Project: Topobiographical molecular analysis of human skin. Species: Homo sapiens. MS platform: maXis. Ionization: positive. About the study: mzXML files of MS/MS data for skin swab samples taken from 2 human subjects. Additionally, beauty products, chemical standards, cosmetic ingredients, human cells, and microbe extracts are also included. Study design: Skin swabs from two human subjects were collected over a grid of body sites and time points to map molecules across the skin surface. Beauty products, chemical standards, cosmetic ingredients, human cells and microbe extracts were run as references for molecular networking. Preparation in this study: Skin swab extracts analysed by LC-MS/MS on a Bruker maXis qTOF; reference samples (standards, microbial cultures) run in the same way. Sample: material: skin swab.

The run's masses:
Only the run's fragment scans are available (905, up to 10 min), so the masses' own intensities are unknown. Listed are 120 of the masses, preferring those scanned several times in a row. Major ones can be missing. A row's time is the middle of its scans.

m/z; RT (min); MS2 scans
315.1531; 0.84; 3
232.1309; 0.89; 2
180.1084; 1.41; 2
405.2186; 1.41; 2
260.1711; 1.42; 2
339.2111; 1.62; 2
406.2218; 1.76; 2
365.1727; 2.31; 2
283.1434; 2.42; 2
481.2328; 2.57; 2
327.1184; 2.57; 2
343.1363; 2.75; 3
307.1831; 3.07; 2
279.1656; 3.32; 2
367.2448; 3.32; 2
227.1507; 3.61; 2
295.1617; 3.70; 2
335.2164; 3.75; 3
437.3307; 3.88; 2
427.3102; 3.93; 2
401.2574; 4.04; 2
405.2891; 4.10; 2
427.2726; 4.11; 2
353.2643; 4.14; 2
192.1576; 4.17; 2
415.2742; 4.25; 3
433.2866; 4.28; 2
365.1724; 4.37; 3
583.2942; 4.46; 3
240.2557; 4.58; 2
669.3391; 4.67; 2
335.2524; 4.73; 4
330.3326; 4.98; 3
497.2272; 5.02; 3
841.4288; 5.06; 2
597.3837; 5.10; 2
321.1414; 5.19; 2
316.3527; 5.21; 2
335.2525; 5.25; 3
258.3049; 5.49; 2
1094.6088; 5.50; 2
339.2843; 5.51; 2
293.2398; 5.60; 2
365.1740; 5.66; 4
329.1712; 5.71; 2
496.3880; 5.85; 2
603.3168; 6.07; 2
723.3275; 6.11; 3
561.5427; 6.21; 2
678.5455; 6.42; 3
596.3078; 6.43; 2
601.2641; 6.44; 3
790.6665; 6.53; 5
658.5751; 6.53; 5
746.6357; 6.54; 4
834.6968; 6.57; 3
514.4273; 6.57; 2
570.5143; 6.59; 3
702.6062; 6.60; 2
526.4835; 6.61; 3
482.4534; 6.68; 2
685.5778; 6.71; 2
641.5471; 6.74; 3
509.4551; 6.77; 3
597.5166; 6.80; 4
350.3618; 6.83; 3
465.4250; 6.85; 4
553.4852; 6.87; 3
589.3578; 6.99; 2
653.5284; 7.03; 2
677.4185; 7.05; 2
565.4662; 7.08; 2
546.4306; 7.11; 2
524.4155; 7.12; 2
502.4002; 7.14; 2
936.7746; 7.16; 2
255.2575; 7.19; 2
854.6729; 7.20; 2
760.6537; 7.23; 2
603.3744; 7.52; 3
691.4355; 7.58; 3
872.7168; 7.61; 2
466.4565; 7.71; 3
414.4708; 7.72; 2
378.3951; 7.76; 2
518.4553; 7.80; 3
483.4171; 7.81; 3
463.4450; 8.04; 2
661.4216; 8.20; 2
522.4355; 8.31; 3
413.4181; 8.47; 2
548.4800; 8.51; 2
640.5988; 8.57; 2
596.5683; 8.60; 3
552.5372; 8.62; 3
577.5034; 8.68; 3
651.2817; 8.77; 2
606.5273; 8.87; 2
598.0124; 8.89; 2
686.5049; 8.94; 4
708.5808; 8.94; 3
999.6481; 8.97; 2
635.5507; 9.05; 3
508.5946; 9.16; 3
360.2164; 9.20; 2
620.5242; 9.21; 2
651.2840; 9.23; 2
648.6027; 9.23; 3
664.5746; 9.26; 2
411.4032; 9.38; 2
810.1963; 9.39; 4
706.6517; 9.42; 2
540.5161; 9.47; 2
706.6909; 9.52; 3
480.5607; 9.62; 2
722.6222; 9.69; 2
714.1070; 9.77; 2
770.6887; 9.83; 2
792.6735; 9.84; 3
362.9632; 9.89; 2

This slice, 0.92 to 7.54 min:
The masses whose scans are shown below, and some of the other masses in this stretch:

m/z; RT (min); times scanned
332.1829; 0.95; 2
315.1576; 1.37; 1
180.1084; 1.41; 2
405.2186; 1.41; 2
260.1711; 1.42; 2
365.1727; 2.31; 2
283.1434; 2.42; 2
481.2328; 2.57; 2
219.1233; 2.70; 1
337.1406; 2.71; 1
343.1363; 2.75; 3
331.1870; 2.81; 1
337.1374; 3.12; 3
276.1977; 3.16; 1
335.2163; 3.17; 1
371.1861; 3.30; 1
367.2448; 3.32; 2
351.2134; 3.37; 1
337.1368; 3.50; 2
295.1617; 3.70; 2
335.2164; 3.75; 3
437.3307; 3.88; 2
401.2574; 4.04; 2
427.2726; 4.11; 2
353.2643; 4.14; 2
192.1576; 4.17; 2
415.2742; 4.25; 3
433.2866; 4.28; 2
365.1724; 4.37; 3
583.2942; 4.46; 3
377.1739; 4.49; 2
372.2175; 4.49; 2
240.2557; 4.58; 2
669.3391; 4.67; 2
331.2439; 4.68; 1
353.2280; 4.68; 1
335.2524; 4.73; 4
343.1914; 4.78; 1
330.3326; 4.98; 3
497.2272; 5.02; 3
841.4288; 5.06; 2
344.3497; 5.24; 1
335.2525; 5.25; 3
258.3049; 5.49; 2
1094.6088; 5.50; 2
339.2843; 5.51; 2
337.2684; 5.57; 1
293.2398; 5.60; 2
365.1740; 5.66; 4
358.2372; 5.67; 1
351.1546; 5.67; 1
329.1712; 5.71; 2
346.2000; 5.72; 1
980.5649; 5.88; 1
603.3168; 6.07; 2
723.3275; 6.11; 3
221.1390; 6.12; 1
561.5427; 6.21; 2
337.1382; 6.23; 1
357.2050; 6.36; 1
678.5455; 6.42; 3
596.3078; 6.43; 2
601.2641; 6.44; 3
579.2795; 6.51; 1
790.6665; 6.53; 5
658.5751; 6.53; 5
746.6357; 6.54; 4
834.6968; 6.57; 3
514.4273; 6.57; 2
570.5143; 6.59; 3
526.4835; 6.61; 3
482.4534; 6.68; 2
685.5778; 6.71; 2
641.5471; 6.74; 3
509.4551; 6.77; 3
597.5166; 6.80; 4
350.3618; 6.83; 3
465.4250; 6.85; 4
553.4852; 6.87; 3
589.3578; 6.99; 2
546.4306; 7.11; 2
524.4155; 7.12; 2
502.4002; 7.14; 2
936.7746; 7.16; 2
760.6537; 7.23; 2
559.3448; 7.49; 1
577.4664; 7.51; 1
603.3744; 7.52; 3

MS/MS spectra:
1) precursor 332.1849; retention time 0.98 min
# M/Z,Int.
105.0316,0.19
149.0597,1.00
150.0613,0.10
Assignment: Best ion formula, uncertain: C19H26NO4+. Class: Benzene and substituted derivatives. A better scan would help confirm this.
Assigned peaks: 105.0316 C7H5O+ | 149.0597 C9H9O2+

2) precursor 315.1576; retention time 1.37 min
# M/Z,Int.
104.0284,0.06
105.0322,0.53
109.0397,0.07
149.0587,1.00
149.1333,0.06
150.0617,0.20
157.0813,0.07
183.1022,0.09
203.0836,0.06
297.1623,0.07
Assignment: Best ion formula, uncertain: C17H24NaO4+.
Structure candidates for C17H24O4 [M+Na]+, most likely first: 2-octanoyloxyethyl benzoate, CCCCCCCC(=O)OCCOC(=O)c1ccccc1, p=0.19 | 2-(2-ethylhexanoyloxy)ethyl benzoate, CCCCC(CC)C(=O)OCCOC(=O)c1ccccc1, p=0.05 | not listed, p=0.76
Assigned peaks: 149.0587 C9H9O2+ | 149.1333 C11H17+ | 157.0813 C6H14NaO3+ | 183.1022 C10H15O3+

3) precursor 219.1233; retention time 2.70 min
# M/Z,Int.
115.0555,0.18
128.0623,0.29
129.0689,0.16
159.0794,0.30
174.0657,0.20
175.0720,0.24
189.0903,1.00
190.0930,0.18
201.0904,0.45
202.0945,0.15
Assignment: Best ion formula, uncertain: C10H19O5+. A better scan would help confirm this. Some main peaks are unassigned, so the spectrum may be mixed.

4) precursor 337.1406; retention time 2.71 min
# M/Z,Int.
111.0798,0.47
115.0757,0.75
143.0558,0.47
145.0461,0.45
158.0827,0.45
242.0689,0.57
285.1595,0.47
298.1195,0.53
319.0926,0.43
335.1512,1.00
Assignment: Best ion formula, uncertain: C19H22NaO4+. Another ion of the same compound would help confirm this.

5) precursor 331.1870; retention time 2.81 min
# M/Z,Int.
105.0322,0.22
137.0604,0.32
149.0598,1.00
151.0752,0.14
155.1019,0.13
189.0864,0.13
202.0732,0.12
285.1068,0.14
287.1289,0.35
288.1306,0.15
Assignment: Best ion formula, uncertain: C20H27O4+. A better scan would help confirm this.
Assigned peaks: 105.0322 C7H5O+ | 137.0604 C8H9O2+ | 149.0598 C9H9O2+ | 151.0752 C9H11O2+ | 287.1289 C17H19O4+

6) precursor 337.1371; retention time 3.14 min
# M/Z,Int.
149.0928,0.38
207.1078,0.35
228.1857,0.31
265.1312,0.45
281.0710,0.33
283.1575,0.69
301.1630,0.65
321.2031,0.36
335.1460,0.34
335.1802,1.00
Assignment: Best ion formula, uncertain: C19H22NaO4+. Another ion of the same compound would help confirm this.

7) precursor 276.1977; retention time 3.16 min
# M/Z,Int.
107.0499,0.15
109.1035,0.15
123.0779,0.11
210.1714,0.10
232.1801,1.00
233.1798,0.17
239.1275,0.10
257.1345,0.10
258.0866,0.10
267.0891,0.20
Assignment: Best ion formula, uncertain: C17H26NO2+.
Assigned peaks: 107.0499 C7H7O+ | 123.0779 C8H11O+

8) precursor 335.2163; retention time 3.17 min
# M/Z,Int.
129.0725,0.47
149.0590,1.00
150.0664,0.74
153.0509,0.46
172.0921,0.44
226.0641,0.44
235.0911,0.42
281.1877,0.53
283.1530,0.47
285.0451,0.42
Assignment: Best ion formula, uncertain: C18H32NaO4+. Another ion of the same compound would help confirm this.

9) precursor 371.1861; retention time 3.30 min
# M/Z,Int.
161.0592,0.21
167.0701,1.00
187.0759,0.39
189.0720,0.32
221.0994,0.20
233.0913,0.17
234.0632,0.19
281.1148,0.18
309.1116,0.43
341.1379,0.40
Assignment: Best ion formula, uncertain: C22H27O5+.

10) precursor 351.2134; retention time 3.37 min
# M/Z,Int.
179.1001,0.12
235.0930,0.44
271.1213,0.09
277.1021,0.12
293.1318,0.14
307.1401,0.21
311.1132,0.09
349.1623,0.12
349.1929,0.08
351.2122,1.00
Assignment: Best ion formula, uncertain: C20H31O5+. A better scan would help confirm this.

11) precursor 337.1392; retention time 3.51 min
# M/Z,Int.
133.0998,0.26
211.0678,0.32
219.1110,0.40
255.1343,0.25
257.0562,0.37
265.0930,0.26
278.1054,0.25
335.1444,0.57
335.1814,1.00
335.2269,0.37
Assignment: Best ion formula, uncertain: C19H22NaO4+. Another ion of the same compound would help confirm this.

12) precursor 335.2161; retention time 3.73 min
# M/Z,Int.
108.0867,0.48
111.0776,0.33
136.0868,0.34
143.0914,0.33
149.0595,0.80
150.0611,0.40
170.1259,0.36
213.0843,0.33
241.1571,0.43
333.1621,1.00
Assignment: Best ion formula, uncertain: C18H32NaO4+. Another ion of the same compound would help confirm this.

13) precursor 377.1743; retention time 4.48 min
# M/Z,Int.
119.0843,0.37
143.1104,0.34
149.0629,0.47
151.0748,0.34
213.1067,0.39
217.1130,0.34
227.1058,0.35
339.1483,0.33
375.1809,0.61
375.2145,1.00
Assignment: Best ion formula, uncertain: C22H26NaO4+. Another ion of the same compound would help confirm this.

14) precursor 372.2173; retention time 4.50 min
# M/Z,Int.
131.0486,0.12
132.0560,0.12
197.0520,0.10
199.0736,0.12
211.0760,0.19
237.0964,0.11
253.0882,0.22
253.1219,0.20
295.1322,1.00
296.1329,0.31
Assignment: Best ion formula, uncertain: C22H30NO4+.
Assigned peaks: 131.0486 C9H7O+ | 199.0736 C13H11O2+ | 211.0760 C14H11O2+ | 253.1219 C17H17O2+ | 295.1322 C19H19O3+

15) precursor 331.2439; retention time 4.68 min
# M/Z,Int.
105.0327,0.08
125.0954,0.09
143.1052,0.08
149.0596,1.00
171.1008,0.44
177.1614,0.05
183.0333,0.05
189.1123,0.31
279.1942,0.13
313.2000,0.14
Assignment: Best ion formula, uncertain: C18H35O5+. A better scan would help confirm this.
Structure candidates for C18H34O5 [M+H]+, most likely first: 9-(9-hydroxynonoxy)-9-oxononanoic acid, O=C(O)CCCCCCCC(=O)OCCCCCCCCCO, p=0.39 | not listed, p=0.61
Assigned peaks: 105.0327 C7H5O+ | 125.0954 C8H13O+ | 143.1052 C8H15O2+ | 149.0596 C9H9O2+ | 171.1008 C9H15O3+ | 177.1614 C13H21+ | 189.1123 C9H17O4+ | 279.1942 C17H27O3+

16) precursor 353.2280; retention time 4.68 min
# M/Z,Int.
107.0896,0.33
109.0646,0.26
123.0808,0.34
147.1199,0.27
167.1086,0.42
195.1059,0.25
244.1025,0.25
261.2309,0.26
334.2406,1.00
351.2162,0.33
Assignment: Best ion formula, uncertain: C18H34NaO5+. Another ion of the same compound would help confirm this.

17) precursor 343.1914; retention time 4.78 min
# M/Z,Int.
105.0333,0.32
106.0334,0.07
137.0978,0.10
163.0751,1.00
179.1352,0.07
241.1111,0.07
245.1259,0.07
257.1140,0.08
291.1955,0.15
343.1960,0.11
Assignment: Best ion formula, uncertain: C21H27O4+.
Assigned peaks: 105.0333 C7H5O+ | 163.0751 C10H11O2+ | 257.1140 C16H17O3+

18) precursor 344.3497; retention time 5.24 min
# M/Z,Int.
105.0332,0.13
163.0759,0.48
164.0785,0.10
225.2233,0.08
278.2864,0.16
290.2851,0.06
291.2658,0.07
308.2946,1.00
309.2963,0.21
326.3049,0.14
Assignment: Best ion formula, uncertain: C21H46NO2+. A better scan would help confirm this. Some main peaks are unassigned, so the spectrum may be mixed.

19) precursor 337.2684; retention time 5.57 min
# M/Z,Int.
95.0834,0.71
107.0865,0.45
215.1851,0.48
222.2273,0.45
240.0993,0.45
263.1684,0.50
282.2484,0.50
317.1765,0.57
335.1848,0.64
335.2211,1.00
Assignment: Best ion formula, uncertain: C19H38NaO3+. Another ion of the same compound would help confirm this.

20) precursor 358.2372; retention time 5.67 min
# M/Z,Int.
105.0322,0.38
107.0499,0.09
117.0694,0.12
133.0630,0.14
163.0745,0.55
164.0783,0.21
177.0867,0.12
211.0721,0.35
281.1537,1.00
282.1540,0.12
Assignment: Best ion formula, uncertain: C22H32NO3+.
Structure candidates for C22H31NO3 [M+H]+, most likely first: oxybutynin, CCN(CC)CC#CCOC(=O)C(O)(c1ccccc1)C1CCCCC1, p=0.16 | not listed, p=0.84
Assigned peaks: 105.0322 C7H5O+ | 107.0499 C7H7O+ | 117.0694 C9H9+ | 133.0630 C9H9O+ | 163.0745 C10H11O2+ | 281.1537 C19H21O2+

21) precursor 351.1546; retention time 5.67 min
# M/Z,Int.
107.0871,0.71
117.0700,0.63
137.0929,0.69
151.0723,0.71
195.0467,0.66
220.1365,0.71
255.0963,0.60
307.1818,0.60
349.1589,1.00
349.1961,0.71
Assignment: Best ion formula, uncertain: C20H24NaO4+. Another ion of the same compound would help confirm this.

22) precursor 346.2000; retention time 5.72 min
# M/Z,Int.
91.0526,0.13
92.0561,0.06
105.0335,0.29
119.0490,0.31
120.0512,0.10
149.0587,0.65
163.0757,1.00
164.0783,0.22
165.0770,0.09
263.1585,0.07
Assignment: Best ion formula, uncertain: C20H28NO4+.
Assigned peaks: 91.0526 C7H7+ | 105.0335 C7H5O+ | 119.0490 C8H7O+ | 149.0587 C9H9O2+ | 163.0757 C10H11O2+

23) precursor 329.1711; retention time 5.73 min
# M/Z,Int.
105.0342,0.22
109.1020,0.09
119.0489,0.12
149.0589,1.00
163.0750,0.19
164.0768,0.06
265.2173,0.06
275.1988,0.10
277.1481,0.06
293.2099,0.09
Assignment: Best ion formula, uncertain: C20H25O4+. A better scan would help confirm this.
Assigned peaks: 105.0342 C7H5O+ | 109.1020 C8H13+ | 119.0489 C8H7O+ | 149.0589 C9H9O2+ | 163.0750 C10H11O2+

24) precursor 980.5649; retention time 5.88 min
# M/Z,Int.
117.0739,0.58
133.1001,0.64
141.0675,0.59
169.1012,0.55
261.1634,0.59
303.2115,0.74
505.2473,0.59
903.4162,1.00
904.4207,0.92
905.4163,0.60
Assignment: Best ion formula, uncertain: C51H82NO17+.
Structure candidates for C51H81NO17 [M+H]+, most likely first: CCCCOC(=O)C1C(O)CC2(O)CC(O)CC(O)C(O)CCC(O)CC(O)CC(=O)OC(C)C(C)C(O)C(C)C=CC=CC=CC=CC=CC=CC=CC(OC3OC(C)C(O)C(N)C3O)CC1O2, p=0.20 | not listed, p=0.80
Assigned peaks: 133.1001 C10H13+ | 141.0675 C11H9+ | 169.1012 C13H13+ | 261.1634 C20H21+

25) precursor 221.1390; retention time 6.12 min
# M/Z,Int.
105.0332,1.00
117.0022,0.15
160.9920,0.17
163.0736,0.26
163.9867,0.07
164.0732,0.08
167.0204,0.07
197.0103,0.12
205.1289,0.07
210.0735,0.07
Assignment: Best ion formula, uncertain: C10H21O5+. May be an in-source fragment.
Assigned peaks: 105.0332 C7H5O+

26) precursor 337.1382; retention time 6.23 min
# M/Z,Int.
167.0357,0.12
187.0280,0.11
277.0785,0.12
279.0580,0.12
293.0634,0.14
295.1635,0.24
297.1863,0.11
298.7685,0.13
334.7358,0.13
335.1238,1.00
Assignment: Best ion formula, uncertain: C19H22NaO4+. Another ion of the same compound would help confirm this.

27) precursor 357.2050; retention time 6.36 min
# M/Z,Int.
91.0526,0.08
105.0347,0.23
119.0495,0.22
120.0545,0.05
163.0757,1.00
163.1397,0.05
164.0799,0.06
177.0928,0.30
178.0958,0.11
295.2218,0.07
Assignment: Ion C22H29O4+, likely [M+H]+ of C22H28O4; structure open.
Assigned peaks: 91.0526 C7H7+ | 105.0347 C7H5O+ | 119.0495 C8H7O+ | 163.0757 C10H11O2+

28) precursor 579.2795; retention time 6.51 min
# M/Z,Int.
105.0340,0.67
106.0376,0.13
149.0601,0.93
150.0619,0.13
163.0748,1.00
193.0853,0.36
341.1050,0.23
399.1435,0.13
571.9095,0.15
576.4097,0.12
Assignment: Best ion formula, uncertain: C30H43O11+.
Structure candidates for C30H42O11 [M+H]+, most likely first: O=C(OCCOCCOCCOCCOCCOCCOCCOCCOC(=O)c1ccccc1)c1ccccc1, p=0.23 | not listed, p=0.77
Assigned peaks: 105.0340 C7H5O+ | 149.0601 C9H9O2+ | 163.0748 C10H11O2+ | 193.0853 C11H13O3+ | 341.1050 C12H21O11+

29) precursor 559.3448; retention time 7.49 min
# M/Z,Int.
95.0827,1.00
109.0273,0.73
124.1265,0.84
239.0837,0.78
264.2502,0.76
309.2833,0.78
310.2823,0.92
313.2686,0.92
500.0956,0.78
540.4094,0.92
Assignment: Best ion formula, uncertain: C26H55O10S+. Another ion of the same compound would help confirm this.

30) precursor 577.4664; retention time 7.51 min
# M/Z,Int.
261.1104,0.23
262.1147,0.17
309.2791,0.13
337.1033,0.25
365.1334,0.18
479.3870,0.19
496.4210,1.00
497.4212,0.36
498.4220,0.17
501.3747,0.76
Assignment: Best ion formula, uncertain: C32H65O8+. Another ion of the same compound would help confirm this. Some main peaks are unassigned, so the spectrum may be mixed.

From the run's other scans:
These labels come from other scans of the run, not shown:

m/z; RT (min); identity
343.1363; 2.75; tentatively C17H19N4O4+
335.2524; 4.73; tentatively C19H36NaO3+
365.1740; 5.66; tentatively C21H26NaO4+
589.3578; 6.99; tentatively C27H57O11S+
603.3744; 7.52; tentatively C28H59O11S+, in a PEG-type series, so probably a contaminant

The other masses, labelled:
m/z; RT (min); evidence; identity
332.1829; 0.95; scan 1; tentatively C19H26NO4+
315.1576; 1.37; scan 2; tentatively C17H24NaO4+
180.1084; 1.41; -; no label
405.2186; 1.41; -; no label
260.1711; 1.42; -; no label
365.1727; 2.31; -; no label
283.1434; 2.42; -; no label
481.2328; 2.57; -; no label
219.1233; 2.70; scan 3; tentatively C10H19O5+ (the spectrum may be mixed)
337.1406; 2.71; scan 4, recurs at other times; tentatively C19H22NaO4+ (perhaps background, or a peak's tail)
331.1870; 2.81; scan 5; tentatively C20H27O4+
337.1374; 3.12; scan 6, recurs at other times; tentatively C19H22NaO4+ (perhaps background, or a peak's tail)
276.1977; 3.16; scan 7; tentatively C17H26NO2+
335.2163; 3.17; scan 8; tentatively C18H32NaO4+
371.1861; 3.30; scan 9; tentatively C22H27O5+
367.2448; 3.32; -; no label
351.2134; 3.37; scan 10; tentatively C20H31O5+
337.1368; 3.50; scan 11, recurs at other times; tentatively C19H22NaO4+ (perhaps background, or a peak's tail)
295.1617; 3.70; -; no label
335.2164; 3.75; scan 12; tentatively C18H32NaO4+
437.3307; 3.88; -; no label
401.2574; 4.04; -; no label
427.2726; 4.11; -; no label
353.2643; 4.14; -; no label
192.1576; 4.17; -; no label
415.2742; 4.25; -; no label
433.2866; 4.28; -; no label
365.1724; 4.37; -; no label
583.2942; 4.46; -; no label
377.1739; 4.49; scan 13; tentatively C22H26NaO4+
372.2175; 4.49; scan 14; tentatively C22H30NO4+
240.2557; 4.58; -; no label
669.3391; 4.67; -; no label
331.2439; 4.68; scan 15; tentatively C18H35O5+
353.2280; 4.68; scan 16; tentatively C18H34NaO5+
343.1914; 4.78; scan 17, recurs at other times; tentatively C21H27O4+ (perhaps background, or a peak's tail)
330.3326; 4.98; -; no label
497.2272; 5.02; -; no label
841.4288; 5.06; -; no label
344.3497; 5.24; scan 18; tentatively C21H46NO2+ (the spectrum may be mixed)
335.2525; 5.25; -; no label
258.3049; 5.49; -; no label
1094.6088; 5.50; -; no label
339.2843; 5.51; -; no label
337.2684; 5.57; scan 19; tentatively C19H38NaO3+
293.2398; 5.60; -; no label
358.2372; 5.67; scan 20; tentatively C22H32NO3+
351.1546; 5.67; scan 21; tentatively C20H24NaO4+
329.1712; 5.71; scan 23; tentatively C20H25O4+
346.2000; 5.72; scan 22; tentatively C20H28NO4+
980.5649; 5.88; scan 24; tentatively C51H82NO17+
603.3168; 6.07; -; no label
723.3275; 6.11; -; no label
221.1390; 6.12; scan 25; tentatively C10H21O5+
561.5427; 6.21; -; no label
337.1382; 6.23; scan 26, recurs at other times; tentatively C19H22NaO4+ (perhaps background, or a peak's tail)
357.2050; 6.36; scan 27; probably C22H28O4 [M+H]+
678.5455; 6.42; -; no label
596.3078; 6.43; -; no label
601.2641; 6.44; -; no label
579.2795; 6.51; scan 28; tentatively C30H43O11+
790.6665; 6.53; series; likely an ethoxylated polymer, one of a series 44.026 Da apart in neutral mass
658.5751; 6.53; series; likely an ethoxylated polymer, one of a series 44.026 Da apart in neutral mass
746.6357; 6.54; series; likely an ethoxylated polymer, one of a series 44.026 Da apart in neutral mass
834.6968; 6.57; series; likely an ethoxylated polymer, one of a series 44.026 Da apart in neutral mass
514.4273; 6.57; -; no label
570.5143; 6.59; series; likely an ethoxylated polymer, one of a series 44.026 Da apart in neutral mass
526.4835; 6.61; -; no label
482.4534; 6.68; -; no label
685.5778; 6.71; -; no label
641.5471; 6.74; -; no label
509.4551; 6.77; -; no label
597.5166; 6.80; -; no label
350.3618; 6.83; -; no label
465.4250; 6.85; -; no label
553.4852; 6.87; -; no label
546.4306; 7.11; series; likely an ethoxylated polymer, one of a series 44.026 Da apart in neutral mass
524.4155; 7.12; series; likely an ethoxylated polymer, one of a series 44.026 Da apart in neutral mass
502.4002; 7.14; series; likely an ethoxylated polymer, one of a series 44.026 Da apart in neutral mass
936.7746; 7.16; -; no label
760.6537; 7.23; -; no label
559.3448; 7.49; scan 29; tentatively C26H55O10S+, in a PEG-type series, so probably a contaminant
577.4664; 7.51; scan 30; tentatively C32H65O8+ (the spectrum may be mixed)